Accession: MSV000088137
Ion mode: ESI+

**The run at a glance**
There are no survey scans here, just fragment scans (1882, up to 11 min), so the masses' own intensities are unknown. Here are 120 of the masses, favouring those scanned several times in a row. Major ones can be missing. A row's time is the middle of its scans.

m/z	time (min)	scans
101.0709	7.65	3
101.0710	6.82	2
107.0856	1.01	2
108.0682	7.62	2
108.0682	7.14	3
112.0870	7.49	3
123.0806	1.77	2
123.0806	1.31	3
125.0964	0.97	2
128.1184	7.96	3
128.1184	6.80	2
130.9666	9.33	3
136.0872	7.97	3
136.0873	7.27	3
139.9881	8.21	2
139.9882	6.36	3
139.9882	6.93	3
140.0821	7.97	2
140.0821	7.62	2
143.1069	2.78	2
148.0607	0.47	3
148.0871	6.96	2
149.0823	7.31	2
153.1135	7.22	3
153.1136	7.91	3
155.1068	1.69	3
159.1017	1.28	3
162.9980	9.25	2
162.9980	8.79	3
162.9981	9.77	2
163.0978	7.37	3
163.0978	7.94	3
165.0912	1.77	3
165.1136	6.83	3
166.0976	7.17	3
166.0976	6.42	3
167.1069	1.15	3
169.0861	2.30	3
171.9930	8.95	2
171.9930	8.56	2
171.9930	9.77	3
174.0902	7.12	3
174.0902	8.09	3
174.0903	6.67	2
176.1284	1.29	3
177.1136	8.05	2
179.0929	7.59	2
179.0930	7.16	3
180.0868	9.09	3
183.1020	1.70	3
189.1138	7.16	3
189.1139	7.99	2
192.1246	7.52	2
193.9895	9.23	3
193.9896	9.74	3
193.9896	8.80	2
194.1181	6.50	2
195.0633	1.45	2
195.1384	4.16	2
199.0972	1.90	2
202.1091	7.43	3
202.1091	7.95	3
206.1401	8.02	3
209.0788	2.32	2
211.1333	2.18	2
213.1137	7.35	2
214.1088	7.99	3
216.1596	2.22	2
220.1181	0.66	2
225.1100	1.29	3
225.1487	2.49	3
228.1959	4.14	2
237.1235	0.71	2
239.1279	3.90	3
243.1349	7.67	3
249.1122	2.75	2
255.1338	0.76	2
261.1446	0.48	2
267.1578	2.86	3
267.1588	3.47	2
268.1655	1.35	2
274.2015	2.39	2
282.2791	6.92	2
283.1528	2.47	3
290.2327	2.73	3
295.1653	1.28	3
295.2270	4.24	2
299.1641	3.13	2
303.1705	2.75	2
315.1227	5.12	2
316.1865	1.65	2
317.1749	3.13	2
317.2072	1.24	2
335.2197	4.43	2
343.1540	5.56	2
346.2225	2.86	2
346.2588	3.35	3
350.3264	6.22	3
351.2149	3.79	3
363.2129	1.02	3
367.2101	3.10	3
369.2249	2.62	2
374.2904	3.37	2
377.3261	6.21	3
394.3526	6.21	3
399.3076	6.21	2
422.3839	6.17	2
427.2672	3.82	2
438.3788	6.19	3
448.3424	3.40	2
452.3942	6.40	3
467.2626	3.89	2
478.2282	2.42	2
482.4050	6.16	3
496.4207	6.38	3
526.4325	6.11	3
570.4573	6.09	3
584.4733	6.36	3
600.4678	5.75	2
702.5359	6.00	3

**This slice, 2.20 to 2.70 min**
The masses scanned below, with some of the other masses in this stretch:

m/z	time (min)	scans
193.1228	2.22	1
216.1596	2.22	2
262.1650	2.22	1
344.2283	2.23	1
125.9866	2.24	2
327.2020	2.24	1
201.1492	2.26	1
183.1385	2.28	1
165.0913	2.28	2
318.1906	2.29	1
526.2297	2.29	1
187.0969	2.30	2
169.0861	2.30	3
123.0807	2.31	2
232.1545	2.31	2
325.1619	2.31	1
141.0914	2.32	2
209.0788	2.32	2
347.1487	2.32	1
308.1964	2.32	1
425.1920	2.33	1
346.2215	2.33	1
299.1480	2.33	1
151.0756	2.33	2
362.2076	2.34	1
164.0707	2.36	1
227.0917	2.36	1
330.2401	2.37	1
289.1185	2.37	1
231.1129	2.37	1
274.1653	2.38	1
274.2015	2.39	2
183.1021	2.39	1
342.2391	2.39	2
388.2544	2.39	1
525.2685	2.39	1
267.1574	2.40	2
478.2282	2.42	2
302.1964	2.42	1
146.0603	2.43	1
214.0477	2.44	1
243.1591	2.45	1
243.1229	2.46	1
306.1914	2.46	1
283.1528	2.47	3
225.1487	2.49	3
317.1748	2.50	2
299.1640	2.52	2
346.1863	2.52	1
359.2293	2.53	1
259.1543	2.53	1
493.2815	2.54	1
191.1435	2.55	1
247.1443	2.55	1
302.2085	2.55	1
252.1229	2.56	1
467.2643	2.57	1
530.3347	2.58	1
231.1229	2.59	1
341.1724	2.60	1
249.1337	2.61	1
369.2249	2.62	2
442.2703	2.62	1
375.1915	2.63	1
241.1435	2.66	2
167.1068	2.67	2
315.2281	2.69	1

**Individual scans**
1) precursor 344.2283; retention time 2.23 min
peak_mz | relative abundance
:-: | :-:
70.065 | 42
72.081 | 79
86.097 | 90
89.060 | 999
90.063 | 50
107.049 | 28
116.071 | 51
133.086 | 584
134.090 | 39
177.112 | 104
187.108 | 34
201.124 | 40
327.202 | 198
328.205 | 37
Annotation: C14H30O8, seen as [M+NH4]+; assigned to heptaethylene glycol, OCCOCCOCCOCCOCCOCCOCCO. (p = 0.94). Class: Organooxygen compounds.
Candidates for C14H30O8 [M+NH4]+, with the chance of each:
- heptaethylene glycol, OCCOCCOCCOCCOCCOCCOCCO (94%)
- something else (6%)
Assigned peaks:
- 89.060 = C4H9O2+ (*CCOCCO)
- 133.086 = C6H13O3+ (*CCOCCOCCO)
- 177.112 = C8H17O4+ (*CCOCCOCCOCCO)
- 327.202 = C14H31O8+ (loss of NH3)

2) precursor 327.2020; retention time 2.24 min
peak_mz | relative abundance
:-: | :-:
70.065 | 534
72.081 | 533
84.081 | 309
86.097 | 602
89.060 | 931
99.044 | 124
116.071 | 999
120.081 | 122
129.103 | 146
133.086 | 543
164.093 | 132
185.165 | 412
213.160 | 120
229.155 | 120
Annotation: Comes out with scan 1, and together they fit one molecule, C14H30O8, as [M+NH4]+ there and [M+H]+ here. From this scan alone: Low-mass fragments fit 133.086 C6H13O3+, 129.103 C6H13N2O+, 120.081 C8H10N+, 116.071 C5H10NO2+, 99.044 C5H7O2+, 89.060 C4H9O2+, 86.097 C5H12N+, 84.081 C5H10N+, 72.081 C4H10N+, 70.065 C4H8N+. Often a marker: 133.086 (polyethylene glycol unit), 89.060 (polyethylene glycol unit), 86.097 (leucine or isoleucine immonium); isomers are possible.

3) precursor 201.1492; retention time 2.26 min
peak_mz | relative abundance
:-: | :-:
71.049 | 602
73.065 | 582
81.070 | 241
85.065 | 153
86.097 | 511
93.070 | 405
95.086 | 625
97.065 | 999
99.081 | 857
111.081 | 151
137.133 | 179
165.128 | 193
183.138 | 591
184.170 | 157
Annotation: Neutral losses: H2O to 183.138, 2 H2O to 165.128, CH2O2 + H2O to 137.133. Low-mass fragments fit 137.133 C10H17+, 111.081 C7H11O+, 99.081 C6H11O+, 97.065 C6H9O+, 95.086 C7H11+, 85.065 C5H9O+, 81.070 C6H9+, 73.065 C4H9O+, 71.049 C4H7O+.

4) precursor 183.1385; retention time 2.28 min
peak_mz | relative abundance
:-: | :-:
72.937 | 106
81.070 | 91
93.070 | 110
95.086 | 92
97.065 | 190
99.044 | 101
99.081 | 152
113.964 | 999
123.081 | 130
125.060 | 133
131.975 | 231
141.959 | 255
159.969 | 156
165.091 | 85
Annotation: Composition C11H19O2+; not identified further. A better scan would help confirm this. Much of the strong signal is not assigned to this ion.

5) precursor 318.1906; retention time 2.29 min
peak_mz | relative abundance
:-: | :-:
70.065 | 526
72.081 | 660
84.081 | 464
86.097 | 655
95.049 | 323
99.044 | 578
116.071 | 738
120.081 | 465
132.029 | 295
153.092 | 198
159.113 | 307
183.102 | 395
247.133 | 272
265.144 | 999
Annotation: Composition C15H28NO6+; not identified further. A better scan would help confirm this. (p = 0.96).
Assigned peaks:
- 95.049 = C6H7O+
- 99.044 = C5H7O2+
- 153.092 = C9H13O2+ (loss of C6H15NO4)
- 183.102 = C10H15O3+ (loss of C5H13NO3)
- 247.133 = C15H19O3+
- 265.144 = C15H21O4+ (loss of 2 H2O + NH3)

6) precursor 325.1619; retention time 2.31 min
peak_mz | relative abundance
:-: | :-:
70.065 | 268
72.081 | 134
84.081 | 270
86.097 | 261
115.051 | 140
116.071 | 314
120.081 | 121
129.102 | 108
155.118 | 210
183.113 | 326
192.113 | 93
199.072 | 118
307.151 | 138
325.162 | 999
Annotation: Tentative composition C13H21N6O4+. (p = 0.63).
Assigned peaks:
- 70.065 = C4H8N+
- 72.081 = C4H10N+
- 84.081 = C5H10N+
- 86.097 = C5H12N+
- 115.051 = C4H7N2O2+
- 116.071 = C5H10NO2+
- 120.081 = C8H10N+
- 129.102 = C6H13N2O+ (loss of C7H8N4O3)
- 155.118 = C8H15N2O+ (loss of C5H6N4O3)
- 183.113 = C9H15N2O2+ (loss of C4H6N4O2)
- 192.113 = C10H14N3O+ (loss of C3H7N3O3)
- 199.072 = C8H11N2O4+ (loss of C5H10N4)
- 307.151 = C13H19N6O3+ (loss of H2O)
- 325.162 = C13H21N6O4+ (precursor)

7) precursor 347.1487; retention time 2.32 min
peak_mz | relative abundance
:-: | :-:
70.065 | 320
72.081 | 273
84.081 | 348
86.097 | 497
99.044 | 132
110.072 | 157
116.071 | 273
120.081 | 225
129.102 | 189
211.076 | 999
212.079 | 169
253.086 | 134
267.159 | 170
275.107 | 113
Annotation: Low-mass fragments fit 129.102 C6H13N2O+, 120.081 C8H10N+, 116.071 C5H10NO2+, 110.072 C5H8N3+, 99.044 C5H7O2+, 86.097 C5H12N+, 84.081 C5H10N+, 72.081 C4H10N+, 70.065 C4H8N+. Often a marker: 120.081 (phenylalanine immonium), 110.072 (histidine immonium), 86.097 (leucine or isoleucine immonium); isomers are possible.

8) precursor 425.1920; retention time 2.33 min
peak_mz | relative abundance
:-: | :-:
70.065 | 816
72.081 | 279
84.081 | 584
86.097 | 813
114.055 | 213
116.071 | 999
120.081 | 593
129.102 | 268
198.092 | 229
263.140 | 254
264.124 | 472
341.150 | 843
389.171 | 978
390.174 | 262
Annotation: Likely formula C20H28N2O8 ([M+H]+, ion C20H29N2O8+). (p = 0.88). Class: Carboxylic acids and derivatives.
Candidates for C20H28N2O8 [M+H]+, with the chance of each:
- O=C(CNC(Cc1ccccc1)C(=O)N1CCCC1C(=O)O)C(O)C(O)C(O)CO (in silico) (12%)
- O=C(O)C1CCCN1C(=O)C(Cc1ccccc1)NCC1(O)OC(CO)C(O)C1O (in silico) (4%)
- something else (84%)
Assigned peaks:
- 70.065 = C4H8N+
- 72.081 = C4H10N+
- 84.081 = C5H10N+
- 86.097 = C5H12N+
- 114.055 = C5H8NO2+
- 116.071 = C5H10NO2+
- 120.081 = C8H10N+
- 129.102 = C6H13N2O+
- 198.092 = C13H12NO+
- 263.140 = C14H19N2O3+ (loss of C6H10O5)
- 264.124 = C14H18NO4+ (loss of C6H11NO4)
- 341.150 = C19H21N2O4+
- 389.171 = C20H25N2O6+ (loss of 2 H2O)

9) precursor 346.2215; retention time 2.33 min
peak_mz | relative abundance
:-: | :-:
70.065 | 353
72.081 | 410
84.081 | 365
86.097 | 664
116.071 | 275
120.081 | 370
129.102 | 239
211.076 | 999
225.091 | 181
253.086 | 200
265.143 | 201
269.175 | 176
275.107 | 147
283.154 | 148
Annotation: Tentative composition C17H32NO6+. A better scan would help confirm this. (p = 0.67).
Assigned peaks:
- 265.143 = C15H21O4+
- 269.175 = C15H25O4+ (loss of C2H7NO2)
- 283.154 = C15H23O5+

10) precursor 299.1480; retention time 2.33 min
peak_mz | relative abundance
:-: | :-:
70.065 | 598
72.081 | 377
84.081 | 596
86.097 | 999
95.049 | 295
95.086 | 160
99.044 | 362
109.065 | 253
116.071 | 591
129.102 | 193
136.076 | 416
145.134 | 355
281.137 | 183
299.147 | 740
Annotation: Neutral losses: H2O to 281.137. Low-mass fragments fit 145.134 C7H17N2O+, 136.076 C8H10NO+, 129.102 C6H13N2O+, 116.071 C5H10NO2+, 109.065 C7H9O+, 99.044 C5H7O2+, 95.086 C7H11+, 95.049 C6H7O+, 86.097 C5H12N+, 84.081 C5H10N+, 72.081 C4H10N+, 70.065 C4H8N+. Often a marker: 136.076 (tyrosine immonium), 86.097 (leucine or isoleucine immonium), 84.081 (lysine or pipecolate immonium); isomers are possible.

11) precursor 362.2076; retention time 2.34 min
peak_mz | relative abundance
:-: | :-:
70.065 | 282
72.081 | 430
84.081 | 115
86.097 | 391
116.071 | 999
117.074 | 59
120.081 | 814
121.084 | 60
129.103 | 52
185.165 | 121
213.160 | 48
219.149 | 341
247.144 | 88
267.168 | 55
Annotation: Likely formula C19H27N3O4 ([M+H]+, ion C19H28N3O4+). (p = 0.88). Class: Carboxylic acids and derivatives.
Candidates for C19H27N3O4 [M+H]+, with the chance of each:
- Val-Phe-Pro, CC(C)C(N)C(=O)NC(Cc1ccccc1)C(=O)N1CCCC1C(=O)O (43%)
- something else (57%)
Assigned peaks:
- 70.065 = C4H8N+
- 72.081 = C4H10N+
- 84.081 = C5H10N+
- 86.097 = C5H12N+
- 116.071 = C5H10NO2+
- 120.081 = C8H10N+
- 129.103 = C6H13N2O+
- 185.165 = C10H21N2O+ (loss of C9H7NO3)
- 213.160 = C11H21N2O2+ (loss of C8H7NO2)
- 219.149 = C13H19N2O+ (loss of C6H9NO3)
- 247.144 = C14H19N2O2+ (loss of C5H9NO2)

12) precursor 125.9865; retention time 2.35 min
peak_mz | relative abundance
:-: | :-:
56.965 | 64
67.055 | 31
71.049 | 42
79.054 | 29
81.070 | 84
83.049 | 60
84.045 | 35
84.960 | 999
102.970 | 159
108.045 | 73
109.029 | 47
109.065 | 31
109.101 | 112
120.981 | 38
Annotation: Reads as calcium adduct ion (CaC3H4NO2+). (p = 0.79)

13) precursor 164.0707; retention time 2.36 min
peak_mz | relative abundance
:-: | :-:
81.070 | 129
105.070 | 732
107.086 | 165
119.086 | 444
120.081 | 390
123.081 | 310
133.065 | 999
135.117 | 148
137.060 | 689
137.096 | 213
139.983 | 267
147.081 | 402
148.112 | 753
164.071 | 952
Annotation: Composition C9H10NO2+; not identified further.

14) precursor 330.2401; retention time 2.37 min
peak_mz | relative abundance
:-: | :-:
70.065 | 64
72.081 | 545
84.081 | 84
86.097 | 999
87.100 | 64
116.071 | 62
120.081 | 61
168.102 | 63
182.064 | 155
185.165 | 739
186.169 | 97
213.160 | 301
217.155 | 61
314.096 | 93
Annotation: Likely formula C16H31N3O4 ([M+H]+, ion C16H32N3O4+). (p = 0.98).
Candidates for C16H31N3O4 [M+H]+, with the chance of each:
- Leu-Val-Val, CC(C)CC(N)C(=O)NC(C(=O)NC(C(=O)O)C(C)C)C(C)C (11%)
- Ile-Val-Val, CCC(C)C(N)C(=O)NC(C(=O)NC(C(=O)O)C(C)C)C(C)C (5%)
- Val-Ile-Val, CCC(C)C(NC(=O)C(N)C(C)C)C(=O)NC(C(=O)O)C(C)C (5%)
- Val-Leu-Val, CC(C)CC(NC(=O)C(N)C(C)C)C(=O)NC(C(=O)O)C(C)C (3%)
- something else (76%)
Assigned peaks:
- 70.065 = C4H8N+
- 72.081 = C4H10N+
- 84.081 = C5H10N+
- 86.097 = C5H12N+
- 116.071 = C5H10NO2+
- 120.081 = C8H10N+
- 168.102 = C9H14NO2+ (loss of C7H18N2O2)
- 185.165 = C10H21N2O+ (loss of C6H11NO3)
- 213.160 = C11H21N2O2+ (loss of C5H11NO2)
- 217.155 = C10H21N2O3+ (loss of C6H11NO)

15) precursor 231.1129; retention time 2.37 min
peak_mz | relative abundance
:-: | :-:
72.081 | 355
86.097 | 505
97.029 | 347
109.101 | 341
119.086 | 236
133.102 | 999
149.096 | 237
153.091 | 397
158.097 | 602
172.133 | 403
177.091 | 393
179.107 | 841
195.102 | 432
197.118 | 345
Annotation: [M+H]+ of C13H14N2O2; best candidate, uncertain: Tetrahydroharman-3-carboxylic acid, CC1NC(C(=O)O)Cc2c1[nH]c1ccccc21. (p = 0.59). Class: Harmala alkaloids.
Candidates for C13H14N2O2 [M+H]+, with the chance of each:
- Tetrahydroharman-3-carboxylic acid, CC1NC(C(=O)O)Cc2c1[nH]c1ccccc21 (59%)
- CC1c2c([nH]c3ccccc23)CNC1C(=O)O (5%)
- something else (36%)
Assigned peaks:
- 72.081 = C4H10N+ (loss of C9H5NO2)
- 97.029 = C5H5O2+ (loss of C8H10N2)
- 119.086 = C9H11+ (loss of C4H4N2O2)
- 133.102 = C10H13+ (loss of C3H2N2O2)
- 149.096 = C10H13O+ (loss of C3H2N2O)
- 153.091 = C9H13O2+ (loss of C4H2N2)
- 158.097 = C11H12N+ (loss of C2H3NO2)
- 177.091 = C11H13O2+ (loss of C2H2N2)

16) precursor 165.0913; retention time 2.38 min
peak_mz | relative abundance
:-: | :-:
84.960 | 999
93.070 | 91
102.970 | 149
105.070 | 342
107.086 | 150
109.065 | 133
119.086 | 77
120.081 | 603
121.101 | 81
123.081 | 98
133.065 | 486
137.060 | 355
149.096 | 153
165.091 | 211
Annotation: Neutral losses: C2H4 to 137.060, CH4O to 133.065, C2H4O2 to 105.070. Low-mass fragments fit 149.096 C10H13O+, 123.081 C8H11O+, 121.101 C9H13+, 120.081 C8H10N+, 119.086 C9H11+, 109.065 C7H9O+, 107.086 C8H11+, 105.070 C8H9+, 93.070 C7H9+. Often a marker: 120.081 (phenylalanine immonium); isomers are possible.

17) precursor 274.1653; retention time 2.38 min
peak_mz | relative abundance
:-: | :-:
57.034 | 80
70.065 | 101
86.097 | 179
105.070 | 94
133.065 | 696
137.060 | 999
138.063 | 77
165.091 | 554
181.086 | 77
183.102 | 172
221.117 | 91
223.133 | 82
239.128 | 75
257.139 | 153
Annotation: Composition C13H24NO5+; not identified further. (p = 0.99).
Assigned peaks:
- 57.034 = C3H5O+
- 105.070 = C8H9+
- 133.065 = C9H9O+
- 137.060 = C8H9O2+
- 165.091 = C10H13O2+
- 181.086 = C10H13O3+
- 183.102 = C10H15O3+ (loss of C3H9NO2)
- 221.117 = C13H17O3+ (loss of 2 H2O + NH3)
- 239.128 = C13H19O4+ (loss of H2O + NH3)
- 257.139 = C13H21O5+ (loss of NH3)

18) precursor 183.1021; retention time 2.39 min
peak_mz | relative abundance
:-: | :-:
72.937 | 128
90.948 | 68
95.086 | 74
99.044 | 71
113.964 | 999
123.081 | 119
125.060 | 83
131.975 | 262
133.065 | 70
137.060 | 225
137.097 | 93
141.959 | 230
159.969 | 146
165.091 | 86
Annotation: Tentative composition C10H15O3+. Much of the strong signal is not assigned to this ion.

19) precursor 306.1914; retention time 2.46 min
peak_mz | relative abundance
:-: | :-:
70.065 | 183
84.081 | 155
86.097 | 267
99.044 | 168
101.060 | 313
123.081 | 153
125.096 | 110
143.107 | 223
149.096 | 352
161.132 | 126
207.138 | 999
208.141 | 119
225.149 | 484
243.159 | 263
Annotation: Composition C14H28NO6+; not identified further. (p = 0.97).
Assigned peaks:
- 99.044 = C5H7O2+
- 101.060 = C5H9O2+
- 123.081 = C8H11O+
- 125.096 = C8H13O+ (loss of C6H15NO5)
- 143.107 = C8H15O2+ (loss of C6H13NO4)
- 149.096 = C10H13O+
- 161.132 = C12H17+
- 207.138 = C13H19O2+
- 225.149 = C13H21O3+
- 243.159 = C13H23O4+ (loss of CH5NO2)

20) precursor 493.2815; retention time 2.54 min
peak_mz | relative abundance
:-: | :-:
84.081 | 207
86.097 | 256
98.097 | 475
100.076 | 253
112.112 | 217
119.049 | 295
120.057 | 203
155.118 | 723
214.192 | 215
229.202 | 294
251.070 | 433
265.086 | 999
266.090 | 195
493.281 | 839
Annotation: [M+H]+ of C28H36N4O4; a weak lead is O=C1C2c3cc(ccc3OC2c2ccc(O)cc2)C2CC(O)=NCCCN1CCCCNCCCN2 or something close to it. (p = 0.51).
Candidates for C28H36N4O4 [M+H]+, with the chance of each:
- O=C1C2c3cc(ccc3OC2c2ccc(O)cc2)C2CC(O)=NCCCN1CCCCNCCCN2 (35%)
- O=C1CC2NCCCNCCCCN(CCCN1)C(=O)C=Cc1ccc(O)c(c1)Oc1ccc2cc1 (12%)
- O=C1CC2NCCCNCCCCN(CCCN1)C(=O)C1c3c(cccc32)OC1c1ccc(O)cc1 (11%)
- O=C1CC2NCCCCNCCCN(CCCN1)C(=O)C1c3cc2ccc3OC1c1ccc(O)cc1 (6%)
- something else (36%)
Assigned peaks:
- 84.081 = C5H10N+
- 86.097 = C5H12N+
- 98.097 = C6H12N+
- 100.076 = C5H10NO+
- 112.112 = C7H14N+
- 119.049 = C8H7O+
- 120.057 = C8H8O+•
- 155.118 = C8H15N2O+
- 214.192 = C11H24N3O+
- 229.202 = C11H25N4O+
- 251.070 = C16H11O3+
- 265.086 = C17H13O3+
- 493.281 = C28H37N4O4+ (precursor)

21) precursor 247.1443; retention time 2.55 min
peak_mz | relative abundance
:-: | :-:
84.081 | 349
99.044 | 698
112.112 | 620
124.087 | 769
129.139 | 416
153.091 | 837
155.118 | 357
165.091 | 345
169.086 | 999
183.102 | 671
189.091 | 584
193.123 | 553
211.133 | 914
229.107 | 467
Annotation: Low-mass fragments fit 155.118 C8H15N2O+, 124.087 C6H10N3+, 112.112 C7H14N+, 99.044 C5H7O2+, 84.081 C5H10N+. Often a marker: 84.081 (lysine or pipecolate immonium); isomers are possible.

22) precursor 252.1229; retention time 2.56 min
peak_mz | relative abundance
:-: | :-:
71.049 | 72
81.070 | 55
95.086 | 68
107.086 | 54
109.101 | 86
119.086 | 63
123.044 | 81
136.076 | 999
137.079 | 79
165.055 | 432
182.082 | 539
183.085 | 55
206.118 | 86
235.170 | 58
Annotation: Level 3: C13H17NO4 | [M+H]+ | Tyr-C4:0 or isomer | CCCC(=O)NC(Cc1ccc(O)cc1)C(=O)O.
Assigned peaks:
- 71.049 = C4H7O+ (loss of C9H11NO3)
- 123.044 = C7H7O2+ (loss of C6H11NO2)
- 136.076 = C8H10NO+ (loss of C5H8O3)
- 165.055 = C9H9O3+ (loss of C4H9NO)
- 182.082 = C9H12NO3+ (loss of C4H6O)
- 206.118 = C12H16NO2+ (loss of CH2O2)

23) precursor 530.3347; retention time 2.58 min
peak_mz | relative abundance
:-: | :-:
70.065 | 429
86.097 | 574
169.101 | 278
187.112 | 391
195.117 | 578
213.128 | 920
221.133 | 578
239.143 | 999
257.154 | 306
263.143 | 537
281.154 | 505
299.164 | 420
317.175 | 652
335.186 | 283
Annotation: Low-mass fragments fit 169.101 C13H13+, 86.097 C5H12N+, 70.065 C4H8N+. Often a marker: 86.097 (leucine or isoleucine immonium), 70.065 (proline immonium); isomers are possible.

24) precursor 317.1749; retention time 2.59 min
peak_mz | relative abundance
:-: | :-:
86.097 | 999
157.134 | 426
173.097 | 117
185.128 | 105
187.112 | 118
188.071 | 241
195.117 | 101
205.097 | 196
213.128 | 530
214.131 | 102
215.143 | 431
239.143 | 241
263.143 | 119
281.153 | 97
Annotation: Neutral losses: 3 H2O to 263.143. Low-mass fragments fit 157.134 C8H17N2O+, 86.097 C5H12N+. Often a marker: 86.097 (leucine or isoleucine immonium); isomers are possible.

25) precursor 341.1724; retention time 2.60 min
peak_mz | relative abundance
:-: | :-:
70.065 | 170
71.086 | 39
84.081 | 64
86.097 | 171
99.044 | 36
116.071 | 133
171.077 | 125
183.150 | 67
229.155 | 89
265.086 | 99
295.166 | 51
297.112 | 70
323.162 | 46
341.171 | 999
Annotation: Tentative composition C16H25N2O6+. A better scan would help confirm this. (p = 0.87).
Candidates for C16H24N2O6 [M+H]+, with the chance of each:
- Miridesap, O=C(O)C1CCCN1C(=O)CCCCC(=O)N1CCCC1C(=O)O (37%)
- CC(C)C1C(=O)N2CCCC2C2(O)OC(C(=O)O)(C(C)C)C(=O)N12 (3%)
- something else (60%)
Assigned peaks:
- 70.065 = C4H8N+
- 71.086 = C5H11+
- 84.081 = C5H10N+
- 86.097 = C5H12N+
- 99.044 = C5H7O2+
- 116.071 = C5H10NO2+
- 171.077 = C7H11N2O3+ (loss of C9H14O3)
- 183.150 = C10H19N2O+ (loss of C6H6O5)
- 229.155 = C11H21N2O3+ (loss of C5H4O3)
- 295.166 = C15H23N2O4+ (loss of CH2O2)
- 323.162 = C16H23N2O5+ (loss of H2O)
- 341.171 = C16H25N2O6+ (precursor)

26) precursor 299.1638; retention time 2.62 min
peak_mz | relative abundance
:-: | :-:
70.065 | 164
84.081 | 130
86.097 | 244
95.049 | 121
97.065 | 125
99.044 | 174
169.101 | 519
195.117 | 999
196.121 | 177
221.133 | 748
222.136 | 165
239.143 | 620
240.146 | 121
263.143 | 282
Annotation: Formula only (level 4): ion C19H23O3+; adduct uncertain.
Assigned peaks:
- 95.049 = C6H7O+
- 97.065 = C6H9O+
- 99.044 = C5H7O2+
- 169.101 = C13H13+ (loss of C6H10O3)
- 195.117 = C15H15+ (loss of C4H8O3)
- 221.133 = C17H17+ (loss of C2H6O3)
- 239.143 = C17H19O+ (loss of C2H4O2)
- 263.143 = C19H19O+ (loss of 2 H2O)

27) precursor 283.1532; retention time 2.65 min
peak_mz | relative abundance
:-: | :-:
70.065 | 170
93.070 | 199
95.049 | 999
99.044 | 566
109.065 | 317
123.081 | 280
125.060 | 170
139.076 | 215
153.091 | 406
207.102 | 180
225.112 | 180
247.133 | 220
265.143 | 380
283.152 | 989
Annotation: Neutral losses: H2O to 265.143, 2 H2O to 247.133. Low-mass fragments fit 125.060 C7H9O2+, 123.081 C8H11O+, 109.065 C7H9O+, 99.044 C5H7O2+, 95.049 C6H7O+, 93.070 C7H9+, 70.065 C4H8N+. Often a marker: 70.065 (proline immonium); isomers are possible.

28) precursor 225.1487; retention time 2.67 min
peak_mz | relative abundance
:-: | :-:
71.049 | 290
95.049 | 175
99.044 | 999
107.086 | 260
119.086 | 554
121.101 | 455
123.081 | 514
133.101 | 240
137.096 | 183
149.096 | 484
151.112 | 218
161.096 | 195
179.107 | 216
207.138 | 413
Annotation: Level 3: related to the [M+H]+ ion of 7-methylidene-10-oxo-4-propan-2-ylundec-5-enoic acid, C=C(C=CC(CCC(=O)O)C(C)C)CCC(C)=O, with -C2H4 (-28.0313 Da). (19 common, 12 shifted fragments) Formula C13H20O3, [M+H]+. The formula is firmer than the structure.
Assigned peaks:
- 95.049 = C6H7O+ (loss of C7H14O2)
- 99.044 = C5H7O2+ (loss of C8H14O)
- 107.086 = C8H11+ (loss of C5H10O3)
- 119.086 = C9H11+ (loss of C4H10O3)
- 121.101 = C9H13+ (loss of C4H8O3)
- 123.081 = C8H11O+ (loss of C5H10O2)
- 133.101 = C10H13+ (loss of C3H8O3)
- 137.096 = C9H13O+ (loss of C4H8O2)
- 149.096 = C10H13O+ (loss of C3H8O2)
- 161.096 = C11H13O+
- 179.107 = C11H15O2+ (loss of C2H6O)
- 207.138 = C13H19O2+ (loss of H2O)

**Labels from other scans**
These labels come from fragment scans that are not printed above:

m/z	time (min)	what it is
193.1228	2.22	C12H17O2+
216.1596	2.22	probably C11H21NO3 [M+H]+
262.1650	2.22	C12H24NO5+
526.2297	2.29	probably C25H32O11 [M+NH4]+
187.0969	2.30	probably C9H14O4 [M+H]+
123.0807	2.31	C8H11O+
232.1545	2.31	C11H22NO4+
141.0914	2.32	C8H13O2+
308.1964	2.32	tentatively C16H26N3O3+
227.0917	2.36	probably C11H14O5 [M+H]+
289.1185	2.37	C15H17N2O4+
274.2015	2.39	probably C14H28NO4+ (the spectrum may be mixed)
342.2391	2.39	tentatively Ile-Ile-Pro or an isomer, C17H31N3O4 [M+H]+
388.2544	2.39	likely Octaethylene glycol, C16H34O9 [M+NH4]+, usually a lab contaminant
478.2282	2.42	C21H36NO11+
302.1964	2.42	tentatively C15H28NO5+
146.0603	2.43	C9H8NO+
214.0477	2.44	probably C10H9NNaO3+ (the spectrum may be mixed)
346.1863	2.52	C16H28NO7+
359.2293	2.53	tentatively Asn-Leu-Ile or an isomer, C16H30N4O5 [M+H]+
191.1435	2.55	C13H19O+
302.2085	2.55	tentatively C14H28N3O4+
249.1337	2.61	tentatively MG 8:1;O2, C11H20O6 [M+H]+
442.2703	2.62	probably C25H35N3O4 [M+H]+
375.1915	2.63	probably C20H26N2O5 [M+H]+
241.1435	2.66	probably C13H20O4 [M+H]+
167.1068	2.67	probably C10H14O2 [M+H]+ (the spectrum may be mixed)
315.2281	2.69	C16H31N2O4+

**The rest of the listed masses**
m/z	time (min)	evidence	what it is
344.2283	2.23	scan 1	heptaethylene glycol, C14H30O8 [M+NH4]+, usually a lab contaminant
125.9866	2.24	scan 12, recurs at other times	probably a calcium adduct ion (perhaps background, or a peak's tail)
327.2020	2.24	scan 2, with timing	probably [M+H]+ of the molecule that gives 344.2283 (heptaethylene glycol), usually a lab contaminant
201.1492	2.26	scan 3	not assigned
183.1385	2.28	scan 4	probably C11H19O2+ (the spectrum may be mixed)
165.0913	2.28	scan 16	not assigned
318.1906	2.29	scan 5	probably C15H28NO6+
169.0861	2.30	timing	probably [M+H-H2O]+ of the molecule that gives 187.0969 (C9H14O4)
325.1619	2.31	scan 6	tentatively C13H21N6O4+
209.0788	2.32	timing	probably [M+Na]+ of the molecule that gives 187.0969 (C9H14O4)
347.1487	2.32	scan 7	not assigned
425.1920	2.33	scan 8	probably C20H28N2O8 [M+H]+
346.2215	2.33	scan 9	tentatively C17H32NO6+
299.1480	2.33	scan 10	not assigned
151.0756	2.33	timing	probably [M+H-2H2O]+ of the molecule that gives 187.0969 (C9H14O4)
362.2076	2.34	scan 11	probably C19H27N3O4 [M+H]+
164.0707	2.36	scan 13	probably C9H10NO2+
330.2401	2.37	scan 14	probably C16H31N3O4 [M+H]+
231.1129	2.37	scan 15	tentatively Tetrahydroharman-3-carboxylic acid, C13H14N2O2 [M+H]+
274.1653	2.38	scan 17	C13H24NO5+
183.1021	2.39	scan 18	tentatively C10H15O3+ (the spectrum may be mixed)
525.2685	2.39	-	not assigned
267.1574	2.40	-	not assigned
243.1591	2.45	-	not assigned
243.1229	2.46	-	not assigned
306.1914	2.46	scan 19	C14H28NO6+
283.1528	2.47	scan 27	not assigned
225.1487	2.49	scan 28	probably C13H20O3 [M+H]+
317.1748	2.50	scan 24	not assigned
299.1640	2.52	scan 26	C19H23O3+
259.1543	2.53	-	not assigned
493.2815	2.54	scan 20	tentatively O=C1C2c3cc(ccc3OC2c2ccc(O)cc2)C2CC(O)=NCCCN1CCCCNCCCN2 or an isomer, C28H36N4O4 [M+H]+
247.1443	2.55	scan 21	not assigned
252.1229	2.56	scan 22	tentatively Tyr-C4:0 or an isomer, C13H17NO4 [M+H]+
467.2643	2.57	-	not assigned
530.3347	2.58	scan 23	not assigned
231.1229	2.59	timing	probably [M+H-H2O]+ of the molecule that gives 249.1337 (tentatively MG 8:1;O2)
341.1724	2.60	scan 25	tentatively C16H25N2O6+
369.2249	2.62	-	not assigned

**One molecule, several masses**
- At 2.23 min, 2 masses probably come from one molecule, heptaethylene glycol (C14H30O8), usually a lab contaminant: 344.2283 [M+NH4]+ and 327.2020 [M+H]+.
- At 2.30 min, 4 masses probably come from one molecule, C9H14O4: 187.0969 [M+H]+, 209.0788 [M+Na]+, 169.0861 [M+H-H2O]+ and 151.0756 [M+H-2H2O]+.
- At 2.61 min, 2 masses probably come from one molecule, tentatively MG 8:1;O2 (C11H20O6): 249.1337 [M+H]+ and 231.1229 [M+H-H2O]+.